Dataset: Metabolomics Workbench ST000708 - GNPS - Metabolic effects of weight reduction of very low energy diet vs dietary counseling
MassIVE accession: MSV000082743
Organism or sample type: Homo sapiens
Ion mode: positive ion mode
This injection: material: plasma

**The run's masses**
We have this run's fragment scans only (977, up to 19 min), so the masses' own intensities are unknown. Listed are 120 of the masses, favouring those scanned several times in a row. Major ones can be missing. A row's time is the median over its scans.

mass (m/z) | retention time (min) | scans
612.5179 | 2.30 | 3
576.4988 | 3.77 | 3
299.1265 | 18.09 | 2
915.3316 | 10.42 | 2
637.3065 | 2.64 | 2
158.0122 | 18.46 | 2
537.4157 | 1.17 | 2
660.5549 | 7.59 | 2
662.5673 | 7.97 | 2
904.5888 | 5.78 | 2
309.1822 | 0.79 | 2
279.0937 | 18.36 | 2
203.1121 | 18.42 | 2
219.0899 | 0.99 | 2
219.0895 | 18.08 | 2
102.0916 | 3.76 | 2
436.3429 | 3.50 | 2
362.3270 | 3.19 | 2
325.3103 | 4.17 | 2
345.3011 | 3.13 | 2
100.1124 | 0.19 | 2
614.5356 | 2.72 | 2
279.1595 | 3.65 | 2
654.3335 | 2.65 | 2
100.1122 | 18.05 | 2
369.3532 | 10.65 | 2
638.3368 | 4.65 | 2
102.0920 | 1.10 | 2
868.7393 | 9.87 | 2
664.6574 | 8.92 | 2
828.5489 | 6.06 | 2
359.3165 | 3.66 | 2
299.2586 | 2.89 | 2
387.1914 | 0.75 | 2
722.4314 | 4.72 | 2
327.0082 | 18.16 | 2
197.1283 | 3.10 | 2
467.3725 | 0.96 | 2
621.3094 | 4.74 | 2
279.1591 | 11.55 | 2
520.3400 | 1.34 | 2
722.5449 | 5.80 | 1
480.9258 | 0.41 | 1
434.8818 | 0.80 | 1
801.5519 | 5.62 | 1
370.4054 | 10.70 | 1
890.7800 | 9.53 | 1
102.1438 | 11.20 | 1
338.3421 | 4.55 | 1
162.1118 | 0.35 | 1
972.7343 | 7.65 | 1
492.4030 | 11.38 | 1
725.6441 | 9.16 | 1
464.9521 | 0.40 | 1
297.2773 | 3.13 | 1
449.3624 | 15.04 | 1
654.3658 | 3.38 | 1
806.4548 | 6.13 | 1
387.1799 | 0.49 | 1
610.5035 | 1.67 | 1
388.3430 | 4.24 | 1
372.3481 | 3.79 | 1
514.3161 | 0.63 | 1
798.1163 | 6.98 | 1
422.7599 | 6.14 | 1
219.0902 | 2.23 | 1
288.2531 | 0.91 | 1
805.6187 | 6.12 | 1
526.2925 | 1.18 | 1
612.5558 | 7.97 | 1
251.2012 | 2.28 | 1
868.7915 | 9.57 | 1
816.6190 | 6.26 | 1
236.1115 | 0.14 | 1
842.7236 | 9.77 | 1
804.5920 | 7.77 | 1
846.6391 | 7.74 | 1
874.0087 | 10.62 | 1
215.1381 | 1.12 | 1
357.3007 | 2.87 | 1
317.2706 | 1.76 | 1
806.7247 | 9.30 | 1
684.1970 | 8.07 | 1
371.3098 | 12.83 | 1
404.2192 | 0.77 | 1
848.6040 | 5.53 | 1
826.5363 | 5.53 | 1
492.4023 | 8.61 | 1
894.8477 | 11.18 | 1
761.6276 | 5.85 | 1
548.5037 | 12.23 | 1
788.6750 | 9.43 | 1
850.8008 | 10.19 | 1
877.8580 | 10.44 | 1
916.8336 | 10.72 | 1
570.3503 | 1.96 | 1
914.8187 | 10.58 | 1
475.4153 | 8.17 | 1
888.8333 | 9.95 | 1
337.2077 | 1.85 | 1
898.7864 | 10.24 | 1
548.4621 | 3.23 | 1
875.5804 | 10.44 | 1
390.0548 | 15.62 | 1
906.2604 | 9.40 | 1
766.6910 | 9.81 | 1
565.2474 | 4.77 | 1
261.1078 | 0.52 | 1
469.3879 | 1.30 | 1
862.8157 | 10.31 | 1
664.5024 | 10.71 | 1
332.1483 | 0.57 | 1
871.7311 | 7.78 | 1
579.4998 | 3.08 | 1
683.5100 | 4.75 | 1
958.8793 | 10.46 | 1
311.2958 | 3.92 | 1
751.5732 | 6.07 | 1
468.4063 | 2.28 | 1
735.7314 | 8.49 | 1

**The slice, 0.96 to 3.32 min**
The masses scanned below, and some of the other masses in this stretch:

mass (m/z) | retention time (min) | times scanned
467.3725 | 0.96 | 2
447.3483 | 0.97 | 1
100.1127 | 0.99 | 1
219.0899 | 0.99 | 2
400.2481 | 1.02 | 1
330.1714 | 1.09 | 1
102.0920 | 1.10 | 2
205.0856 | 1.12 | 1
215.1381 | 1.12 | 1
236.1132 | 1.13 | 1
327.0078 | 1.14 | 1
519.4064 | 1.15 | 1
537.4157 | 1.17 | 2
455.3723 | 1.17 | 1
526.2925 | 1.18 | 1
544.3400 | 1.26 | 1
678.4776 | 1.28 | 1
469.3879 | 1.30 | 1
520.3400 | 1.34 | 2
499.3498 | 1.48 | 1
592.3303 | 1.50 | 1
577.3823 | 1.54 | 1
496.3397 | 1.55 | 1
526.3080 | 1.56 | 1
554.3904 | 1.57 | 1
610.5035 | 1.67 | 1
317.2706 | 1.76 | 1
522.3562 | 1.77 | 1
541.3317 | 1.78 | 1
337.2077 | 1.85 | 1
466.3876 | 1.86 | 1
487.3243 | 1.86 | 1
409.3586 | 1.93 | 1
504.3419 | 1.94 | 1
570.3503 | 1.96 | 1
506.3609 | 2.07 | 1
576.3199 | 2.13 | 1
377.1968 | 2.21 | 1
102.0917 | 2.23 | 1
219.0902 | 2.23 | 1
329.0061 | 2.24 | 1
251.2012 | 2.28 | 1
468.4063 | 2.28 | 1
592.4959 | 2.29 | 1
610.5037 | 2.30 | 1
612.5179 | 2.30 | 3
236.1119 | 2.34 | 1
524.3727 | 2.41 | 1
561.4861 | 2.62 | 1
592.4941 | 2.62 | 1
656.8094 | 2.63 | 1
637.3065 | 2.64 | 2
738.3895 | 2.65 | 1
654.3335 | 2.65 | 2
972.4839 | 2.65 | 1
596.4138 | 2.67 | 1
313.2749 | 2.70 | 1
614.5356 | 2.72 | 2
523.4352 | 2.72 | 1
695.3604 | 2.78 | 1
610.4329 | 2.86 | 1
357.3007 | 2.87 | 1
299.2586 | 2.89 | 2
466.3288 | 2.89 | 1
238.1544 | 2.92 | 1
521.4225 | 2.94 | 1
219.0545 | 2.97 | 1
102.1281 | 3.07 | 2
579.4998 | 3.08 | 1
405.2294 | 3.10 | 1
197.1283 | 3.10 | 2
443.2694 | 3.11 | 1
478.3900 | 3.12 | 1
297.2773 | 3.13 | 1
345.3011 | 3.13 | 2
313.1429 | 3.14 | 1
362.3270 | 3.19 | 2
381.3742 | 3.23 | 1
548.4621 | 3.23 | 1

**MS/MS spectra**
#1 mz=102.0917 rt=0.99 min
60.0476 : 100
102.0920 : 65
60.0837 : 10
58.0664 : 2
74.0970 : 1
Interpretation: Best ion formula, uncertain: C5H12NO+. Much of the strong signal is not assigned to this ion.

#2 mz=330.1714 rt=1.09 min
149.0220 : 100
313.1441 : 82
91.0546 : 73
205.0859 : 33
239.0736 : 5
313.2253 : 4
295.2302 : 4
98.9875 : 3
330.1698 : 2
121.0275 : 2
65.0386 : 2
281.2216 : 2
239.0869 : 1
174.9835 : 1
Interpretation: Precursor loses NH3 to 313.1441. The ion is C19H24NO4+. Estimated probability 1.00. Class: Benzene and substituted derivatives.

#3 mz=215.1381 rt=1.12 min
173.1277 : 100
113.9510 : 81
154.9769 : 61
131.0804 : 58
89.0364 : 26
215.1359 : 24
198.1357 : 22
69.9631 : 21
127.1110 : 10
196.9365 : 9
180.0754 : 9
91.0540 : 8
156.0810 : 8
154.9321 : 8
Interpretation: Precursor loses C2H2O to 173.1277. Formula: undetermined. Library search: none.

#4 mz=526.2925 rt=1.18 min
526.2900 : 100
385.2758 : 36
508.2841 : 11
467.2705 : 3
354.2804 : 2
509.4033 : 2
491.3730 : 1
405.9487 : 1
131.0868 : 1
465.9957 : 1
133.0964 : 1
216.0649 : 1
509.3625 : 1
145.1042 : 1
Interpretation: Level 3: LPE 22:6 | C27H44NO7P | [M+H]+. Double-bond position and branching are not determined.

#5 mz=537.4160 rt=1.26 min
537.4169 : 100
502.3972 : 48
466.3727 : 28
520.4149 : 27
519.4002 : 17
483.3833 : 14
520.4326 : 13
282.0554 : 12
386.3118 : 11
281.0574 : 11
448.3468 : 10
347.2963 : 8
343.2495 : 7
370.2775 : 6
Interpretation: Precursor loses 3 H2O to 483.3833. Best ion formula, uncertain: C30H58NaO6+. A better scan would help confirm this.

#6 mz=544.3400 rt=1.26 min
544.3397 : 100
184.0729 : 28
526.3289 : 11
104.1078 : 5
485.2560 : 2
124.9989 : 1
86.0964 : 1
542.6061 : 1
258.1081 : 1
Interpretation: lysophosphatidylcholine; LPC 20:4; C28H50NO7P; [M+H]+. The chain is known only by its carbons and double bonds.

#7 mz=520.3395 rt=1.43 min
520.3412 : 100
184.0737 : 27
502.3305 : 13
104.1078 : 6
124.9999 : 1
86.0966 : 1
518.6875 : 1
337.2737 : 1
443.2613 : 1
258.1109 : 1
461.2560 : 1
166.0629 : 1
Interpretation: LPC 18:2, C26H50NO7P, [M+H]+; lysophosphatidylcholine by its class-specific fragments.

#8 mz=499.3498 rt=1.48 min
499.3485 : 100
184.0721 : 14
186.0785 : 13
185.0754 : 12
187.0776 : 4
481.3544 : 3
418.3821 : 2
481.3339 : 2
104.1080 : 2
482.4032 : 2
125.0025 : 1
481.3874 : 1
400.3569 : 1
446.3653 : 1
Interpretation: Low-mass fragments fit 104.1080 C5H14NO+. Formula: undetermined. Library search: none.

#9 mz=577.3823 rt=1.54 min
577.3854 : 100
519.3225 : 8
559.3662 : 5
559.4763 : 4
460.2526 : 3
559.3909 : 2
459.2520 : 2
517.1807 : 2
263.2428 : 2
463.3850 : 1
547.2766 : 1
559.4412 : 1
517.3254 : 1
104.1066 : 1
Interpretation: Low-mass fragments fit 104.1066 C5H14NO+. Formula: undetermined. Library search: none.

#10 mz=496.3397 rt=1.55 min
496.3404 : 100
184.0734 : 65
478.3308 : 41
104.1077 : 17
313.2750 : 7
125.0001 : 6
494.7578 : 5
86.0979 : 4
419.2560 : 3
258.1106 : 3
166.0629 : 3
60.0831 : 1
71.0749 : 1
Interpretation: [M+H]+ of LPC 16:0, C24H50NO7P (rule-based lipid annotation). The spectrum gives chain length, not branching or attachment site.

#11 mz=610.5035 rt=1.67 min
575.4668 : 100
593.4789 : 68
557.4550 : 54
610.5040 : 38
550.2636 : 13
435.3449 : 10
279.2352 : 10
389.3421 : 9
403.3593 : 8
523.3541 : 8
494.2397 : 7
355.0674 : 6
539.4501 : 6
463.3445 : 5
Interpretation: Likely formula C36H64O6 ([M+NH4]+, ion C36H68NO6+). Estimated probability 0.96.

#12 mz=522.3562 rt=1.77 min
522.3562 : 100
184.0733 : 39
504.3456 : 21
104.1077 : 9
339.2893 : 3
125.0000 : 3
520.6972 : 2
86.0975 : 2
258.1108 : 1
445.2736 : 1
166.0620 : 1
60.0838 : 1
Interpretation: Level 3: LPC 18:1 | C26H52NO7P | [M+H]+.

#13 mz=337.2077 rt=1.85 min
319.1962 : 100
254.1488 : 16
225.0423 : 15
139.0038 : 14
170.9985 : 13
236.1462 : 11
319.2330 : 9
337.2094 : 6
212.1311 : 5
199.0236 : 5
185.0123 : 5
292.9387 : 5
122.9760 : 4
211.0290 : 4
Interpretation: Precursor loses H2O to 319.1962. Ranked ion formulas (unconfirmed): C15H34N2O2PS+ 0.08. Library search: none.

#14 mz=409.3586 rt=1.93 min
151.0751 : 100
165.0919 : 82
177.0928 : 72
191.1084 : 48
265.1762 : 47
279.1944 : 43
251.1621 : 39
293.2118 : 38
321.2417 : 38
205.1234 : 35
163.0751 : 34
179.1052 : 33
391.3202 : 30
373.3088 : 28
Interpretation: Formula: undetermined. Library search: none.

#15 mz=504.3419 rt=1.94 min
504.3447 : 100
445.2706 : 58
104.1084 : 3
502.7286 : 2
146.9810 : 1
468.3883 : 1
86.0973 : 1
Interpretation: Precursor loses C3H9N to 445.2706. A weak lead: LPC O-16:0, C24H52NO6P, [M+Na]+. Estimated probability 0.61.

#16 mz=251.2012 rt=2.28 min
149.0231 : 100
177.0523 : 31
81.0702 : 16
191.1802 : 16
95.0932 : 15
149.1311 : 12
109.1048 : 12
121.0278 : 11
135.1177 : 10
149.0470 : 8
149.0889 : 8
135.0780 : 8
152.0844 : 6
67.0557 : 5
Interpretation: Precursor loses C2H4O2 to 191.1802. Low-mass fragments fit 135.1177 C10H15+, 81.0702 C6H9+. Formula: undetermined. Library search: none.

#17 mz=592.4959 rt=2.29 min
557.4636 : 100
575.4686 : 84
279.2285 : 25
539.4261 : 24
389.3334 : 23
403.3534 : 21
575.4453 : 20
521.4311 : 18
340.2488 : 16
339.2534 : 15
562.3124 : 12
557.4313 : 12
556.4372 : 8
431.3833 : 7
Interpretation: Precursor loses NH3 to 575.4686. Best ion formula, uncertain: C36H66NO5+. Another ion of the same compound would help confirm this.

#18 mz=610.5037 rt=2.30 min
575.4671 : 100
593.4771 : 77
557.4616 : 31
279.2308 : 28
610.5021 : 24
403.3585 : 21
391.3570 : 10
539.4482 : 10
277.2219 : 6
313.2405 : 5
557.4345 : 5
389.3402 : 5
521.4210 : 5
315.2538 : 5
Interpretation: Likely formula C36H64O6 ([M+NH4]+, ion C36H68NO6+). Estimated probability 0.97.

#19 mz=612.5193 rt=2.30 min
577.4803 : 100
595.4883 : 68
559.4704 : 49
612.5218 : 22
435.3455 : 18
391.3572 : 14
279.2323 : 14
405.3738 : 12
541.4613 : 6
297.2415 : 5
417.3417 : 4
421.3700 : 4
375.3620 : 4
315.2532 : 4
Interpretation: Precursor loses H2O + NH3 to 577.4803. Likely formula C36H66O6 ([M+NH4]+, ion C36H70NO6+). Estimated probability 0.86.

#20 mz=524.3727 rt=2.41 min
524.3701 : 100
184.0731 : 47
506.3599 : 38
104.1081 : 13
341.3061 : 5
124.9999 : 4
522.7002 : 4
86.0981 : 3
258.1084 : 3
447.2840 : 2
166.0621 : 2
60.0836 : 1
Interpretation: Level 3: LPC 18:0 | C26H54NO7P | [M+H]+.

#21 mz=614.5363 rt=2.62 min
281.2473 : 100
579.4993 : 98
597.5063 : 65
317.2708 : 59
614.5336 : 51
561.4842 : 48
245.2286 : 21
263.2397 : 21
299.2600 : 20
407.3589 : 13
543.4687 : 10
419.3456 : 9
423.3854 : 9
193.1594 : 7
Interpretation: Precursor loses H2O + NH3 to 579.4993. Likely formula C36H68O6 ([M+NH4]+, ion C36H72NO6+). Estimated probability 0.88.

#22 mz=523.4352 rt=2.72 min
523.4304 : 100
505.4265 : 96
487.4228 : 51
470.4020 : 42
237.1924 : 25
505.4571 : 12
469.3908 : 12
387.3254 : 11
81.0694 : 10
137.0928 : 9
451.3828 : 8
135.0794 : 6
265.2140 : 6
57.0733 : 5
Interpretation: Precursor loses H2O to 505.4265. Low-mass fragments fit 81.0694 C6H9+. Formula: undetermined. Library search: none.

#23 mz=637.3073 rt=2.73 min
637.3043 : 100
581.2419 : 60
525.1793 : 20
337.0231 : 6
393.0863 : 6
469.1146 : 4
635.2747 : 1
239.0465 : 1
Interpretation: Best ion formula, uncertain: C33H51O8P2+. Another ion of the same compound would help confirm this. Estimated probability 0.74.

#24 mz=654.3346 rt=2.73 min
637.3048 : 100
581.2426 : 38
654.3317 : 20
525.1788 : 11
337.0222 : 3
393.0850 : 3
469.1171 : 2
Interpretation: [M+NH4]+ of C33H50O8P2; best candidate, uncertain: CC(C)(C)c1ccc(OP2(=O)OCC3(CO2)COP(=O)(Oc2ccc(C(C)(C)C)cc2C(C)(C)C)OC3)c(C(C)(C)C)c1. Estimated probability 0.63.
Chance of each structure for C33H50O8P2 [M+NH4]+:
- CC(C)(C)c1ccc(OP2(=O)OCC3(CO2)COP(=O)(Oc2ccc(C(C)(C)C)cc2C(C)(C)C)OC3)c(C(C)(C)C)c1: 0.63
- none of these: 0.37

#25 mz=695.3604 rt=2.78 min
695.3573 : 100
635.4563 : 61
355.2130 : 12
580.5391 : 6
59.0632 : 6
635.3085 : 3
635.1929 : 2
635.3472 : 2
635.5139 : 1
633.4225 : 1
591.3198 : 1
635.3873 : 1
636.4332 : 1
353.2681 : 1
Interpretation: Best ion formula, uncertain: C35H57N2O8P2+. Another ion of the same compound would help confirm this.

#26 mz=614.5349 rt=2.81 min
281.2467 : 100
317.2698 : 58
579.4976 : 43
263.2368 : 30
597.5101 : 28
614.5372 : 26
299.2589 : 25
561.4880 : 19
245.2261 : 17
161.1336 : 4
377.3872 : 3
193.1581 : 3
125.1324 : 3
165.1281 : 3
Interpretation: Likely formula C36H68O6 ([M+NH4]+, ion C36H72NO6+). Estimated probability 0.90.

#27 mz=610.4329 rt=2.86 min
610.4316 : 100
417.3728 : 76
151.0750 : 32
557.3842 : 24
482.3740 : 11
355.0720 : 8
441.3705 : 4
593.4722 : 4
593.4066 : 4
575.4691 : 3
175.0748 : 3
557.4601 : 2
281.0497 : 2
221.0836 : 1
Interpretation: Likely formula C34H56O8 ([M+NH4]+, ion C34H60NO8+). Estimated probability 0.99. Class: Prenol lipids.
Chance of each structure for C34H56O8 [M+NH4]+:
- Cc1c(OC2OC(C(=O)O)C(O)C(O)C2O)cc2c(c1C)OC(C)(CCCC(C)CCCC(C)CCCC(C)C)CC2 (in silico): 0.19
- none of these: 0.81

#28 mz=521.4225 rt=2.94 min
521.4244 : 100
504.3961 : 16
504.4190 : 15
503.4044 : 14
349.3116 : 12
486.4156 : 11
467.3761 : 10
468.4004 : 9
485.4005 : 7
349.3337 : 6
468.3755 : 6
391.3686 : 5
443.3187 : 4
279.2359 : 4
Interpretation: Precursor loses NH3 to 504.3961, 2 H2O to 485.4005. Formula: undetermined. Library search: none.

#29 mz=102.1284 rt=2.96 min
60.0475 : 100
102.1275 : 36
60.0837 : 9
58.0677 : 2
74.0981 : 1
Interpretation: Best ion formula, uncertain: C6H16N+.

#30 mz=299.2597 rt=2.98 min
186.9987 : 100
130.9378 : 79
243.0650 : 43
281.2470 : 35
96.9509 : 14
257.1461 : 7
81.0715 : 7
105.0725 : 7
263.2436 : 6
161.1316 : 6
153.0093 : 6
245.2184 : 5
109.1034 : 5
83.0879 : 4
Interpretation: The ion is C18H35O3+. A better scan would help confirm this. Much of the strong signal is not assigned to this ion.

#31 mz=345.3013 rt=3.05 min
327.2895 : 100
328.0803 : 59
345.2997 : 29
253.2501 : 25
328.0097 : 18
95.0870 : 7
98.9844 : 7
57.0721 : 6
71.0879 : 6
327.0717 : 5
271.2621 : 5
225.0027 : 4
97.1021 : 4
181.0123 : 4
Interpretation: The ion is C20H41O4+. A better scan would help confirm this.

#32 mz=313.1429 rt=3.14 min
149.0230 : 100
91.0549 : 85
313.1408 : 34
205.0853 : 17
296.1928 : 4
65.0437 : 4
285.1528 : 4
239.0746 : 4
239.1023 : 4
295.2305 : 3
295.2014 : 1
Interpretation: Benzyl butyl phthalate, CCCCOC(=O)c1ccccc1C(=O)OCc1ccccc1 or a close isomer (C19H20O4, [M+H]+). Estimated probability 0.96. Class: Benzene and substituted derivatives.
Chance of each structure for C19H20O4 [M+H]+:
- Benzyl butyl phthalate, CCCCOC(=O)c1ccccc1C(=O)OCc1ccccc1: 0.42
- none of these: 0.58

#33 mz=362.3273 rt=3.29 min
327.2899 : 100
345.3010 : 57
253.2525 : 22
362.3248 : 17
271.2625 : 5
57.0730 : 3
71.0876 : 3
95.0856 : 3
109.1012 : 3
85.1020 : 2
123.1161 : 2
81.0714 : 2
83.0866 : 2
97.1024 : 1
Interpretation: Precursor loses NH3 to 345.3010, H2O + NH3 to 327.2899. Likely the lipid MG 17:0 (C20H40O4, [M+NH4]+). Estimated probability 0.83.

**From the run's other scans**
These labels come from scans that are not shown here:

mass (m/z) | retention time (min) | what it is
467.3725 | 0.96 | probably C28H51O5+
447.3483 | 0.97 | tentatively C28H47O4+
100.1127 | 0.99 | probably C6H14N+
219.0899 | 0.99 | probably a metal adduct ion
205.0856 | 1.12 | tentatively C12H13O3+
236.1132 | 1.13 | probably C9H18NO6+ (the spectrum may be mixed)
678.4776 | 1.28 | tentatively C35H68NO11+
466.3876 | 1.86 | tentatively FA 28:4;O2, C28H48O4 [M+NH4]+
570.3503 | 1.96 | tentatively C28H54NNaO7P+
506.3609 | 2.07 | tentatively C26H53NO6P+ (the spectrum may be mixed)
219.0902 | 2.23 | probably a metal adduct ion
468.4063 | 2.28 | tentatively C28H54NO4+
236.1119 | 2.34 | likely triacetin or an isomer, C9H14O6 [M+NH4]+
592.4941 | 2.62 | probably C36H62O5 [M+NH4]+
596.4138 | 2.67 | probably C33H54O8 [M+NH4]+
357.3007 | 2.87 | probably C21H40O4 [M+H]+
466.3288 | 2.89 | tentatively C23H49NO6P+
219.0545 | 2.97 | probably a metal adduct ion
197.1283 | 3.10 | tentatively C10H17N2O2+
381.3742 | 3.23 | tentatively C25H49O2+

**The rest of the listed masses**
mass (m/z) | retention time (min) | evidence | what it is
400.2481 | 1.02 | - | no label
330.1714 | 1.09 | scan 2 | C19H24NO4+
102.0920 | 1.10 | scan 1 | tentatively C5H12NO+ (the spectrum may be mixed)
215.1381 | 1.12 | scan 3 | no label
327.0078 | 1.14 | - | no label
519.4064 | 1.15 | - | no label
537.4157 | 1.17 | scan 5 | tentatively C30H58NaO6+
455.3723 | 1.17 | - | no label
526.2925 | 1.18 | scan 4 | LPE 22:6, C27H44NO7P [M+H]+
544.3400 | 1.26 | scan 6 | LPC 20:4, C28H50NO7P [M+H]+
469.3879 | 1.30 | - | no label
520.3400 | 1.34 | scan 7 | LPC 18:2, C26H50NO7P [M+H]+
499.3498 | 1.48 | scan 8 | no label
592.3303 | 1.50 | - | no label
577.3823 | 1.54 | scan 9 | no label
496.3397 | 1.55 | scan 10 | LPC 16:0, C24H50NO7P [M+H]+
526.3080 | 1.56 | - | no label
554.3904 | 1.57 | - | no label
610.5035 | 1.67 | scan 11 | probably C36H64O6 [M+NH4]+
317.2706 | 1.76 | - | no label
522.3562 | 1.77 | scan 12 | LPC 18:1, C26H52NO7P [M+H]+
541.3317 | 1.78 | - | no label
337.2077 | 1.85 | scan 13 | no label
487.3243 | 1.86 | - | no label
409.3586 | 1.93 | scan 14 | no label
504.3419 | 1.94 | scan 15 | tentatively LPC O-16:0, C24H52NO6P [M+Na]+
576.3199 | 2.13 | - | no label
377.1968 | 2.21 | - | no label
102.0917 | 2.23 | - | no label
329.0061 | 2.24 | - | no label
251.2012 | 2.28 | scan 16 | no label
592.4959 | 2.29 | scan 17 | tentatively C36H66NO5+
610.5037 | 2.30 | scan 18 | probably C36H64O6 [M+NH4]+
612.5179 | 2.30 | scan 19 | probably C36H66O6 [M+NH4]+
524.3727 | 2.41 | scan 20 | LPC 18:0, C26H54NO7P [M+H]+
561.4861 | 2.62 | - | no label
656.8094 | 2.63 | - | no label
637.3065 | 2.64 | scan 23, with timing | probably [M+H]+ of the molecule that gives 654.3335 (C33H50O8P2), usually a lab contaminant
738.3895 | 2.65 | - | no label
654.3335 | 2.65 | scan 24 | tentatively CC(C)(C)c1ccc(OP2(=O)OCC3(CO2)COP(=O)(Oc2ccc(C(C)(C)C)cc2C(C)(C)C)OC3)c(C(C)(C)C)c1, C33H50O8P2 [M+NH4]+, usually a lab contaminant
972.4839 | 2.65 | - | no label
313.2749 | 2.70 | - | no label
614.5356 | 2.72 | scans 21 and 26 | probably C36H68O6 [M+NH4]+
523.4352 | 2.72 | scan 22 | no label
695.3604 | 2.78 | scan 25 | tentatively C35H57N2O8P2+
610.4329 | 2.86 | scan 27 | probably C34H56O8 [M+NH4]+
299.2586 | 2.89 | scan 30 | probably C18H35O3+ (the spectrum may be mixed)
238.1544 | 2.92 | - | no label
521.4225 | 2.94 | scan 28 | no label
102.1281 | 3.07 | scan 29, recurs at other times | tentatively C6H16N+ (perhaps background, or a peak's tail)
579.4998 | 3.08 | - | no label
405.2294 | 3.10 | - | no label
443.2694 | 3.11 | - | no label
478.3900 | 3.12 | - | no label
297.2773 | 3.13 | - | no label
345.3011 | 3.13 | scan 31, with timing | probably [M+H]+ of the molecule that gives 362.3270 (likely MG 17:0)
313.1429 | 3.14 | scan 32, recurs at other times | Benzyl butyl phthalate or an isomer, C19H20O4 [M+H]+, usually a lab contaminant (perhaps background, or a peak's tail)
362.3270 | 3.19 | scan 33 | likely MG 17:0, C20H40O4 [M+NH4]+
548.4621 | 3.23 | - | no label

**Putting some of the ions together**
- At 2.65 min, 2 masses probably come from one molecule, tentatively CC(C)(C)c1ccc(OP2(=O)OCC3(CO2)COP(=O)(Oc2ccc(C(C)(C)C)cc2C(C)(C)C)OC3)c(C(C)(C)C)c1 (C33H50O8P2), usually a lab contaminant: 654.3335 [M+NH4]+ and 637.3065 [M+H]+.
- At 3.19 min, 2 masses probably come from one molecule, likely MG 17:0 (C20H40O4): 362.3270 [M+NH4]+ and 345.3011 [M+H]+.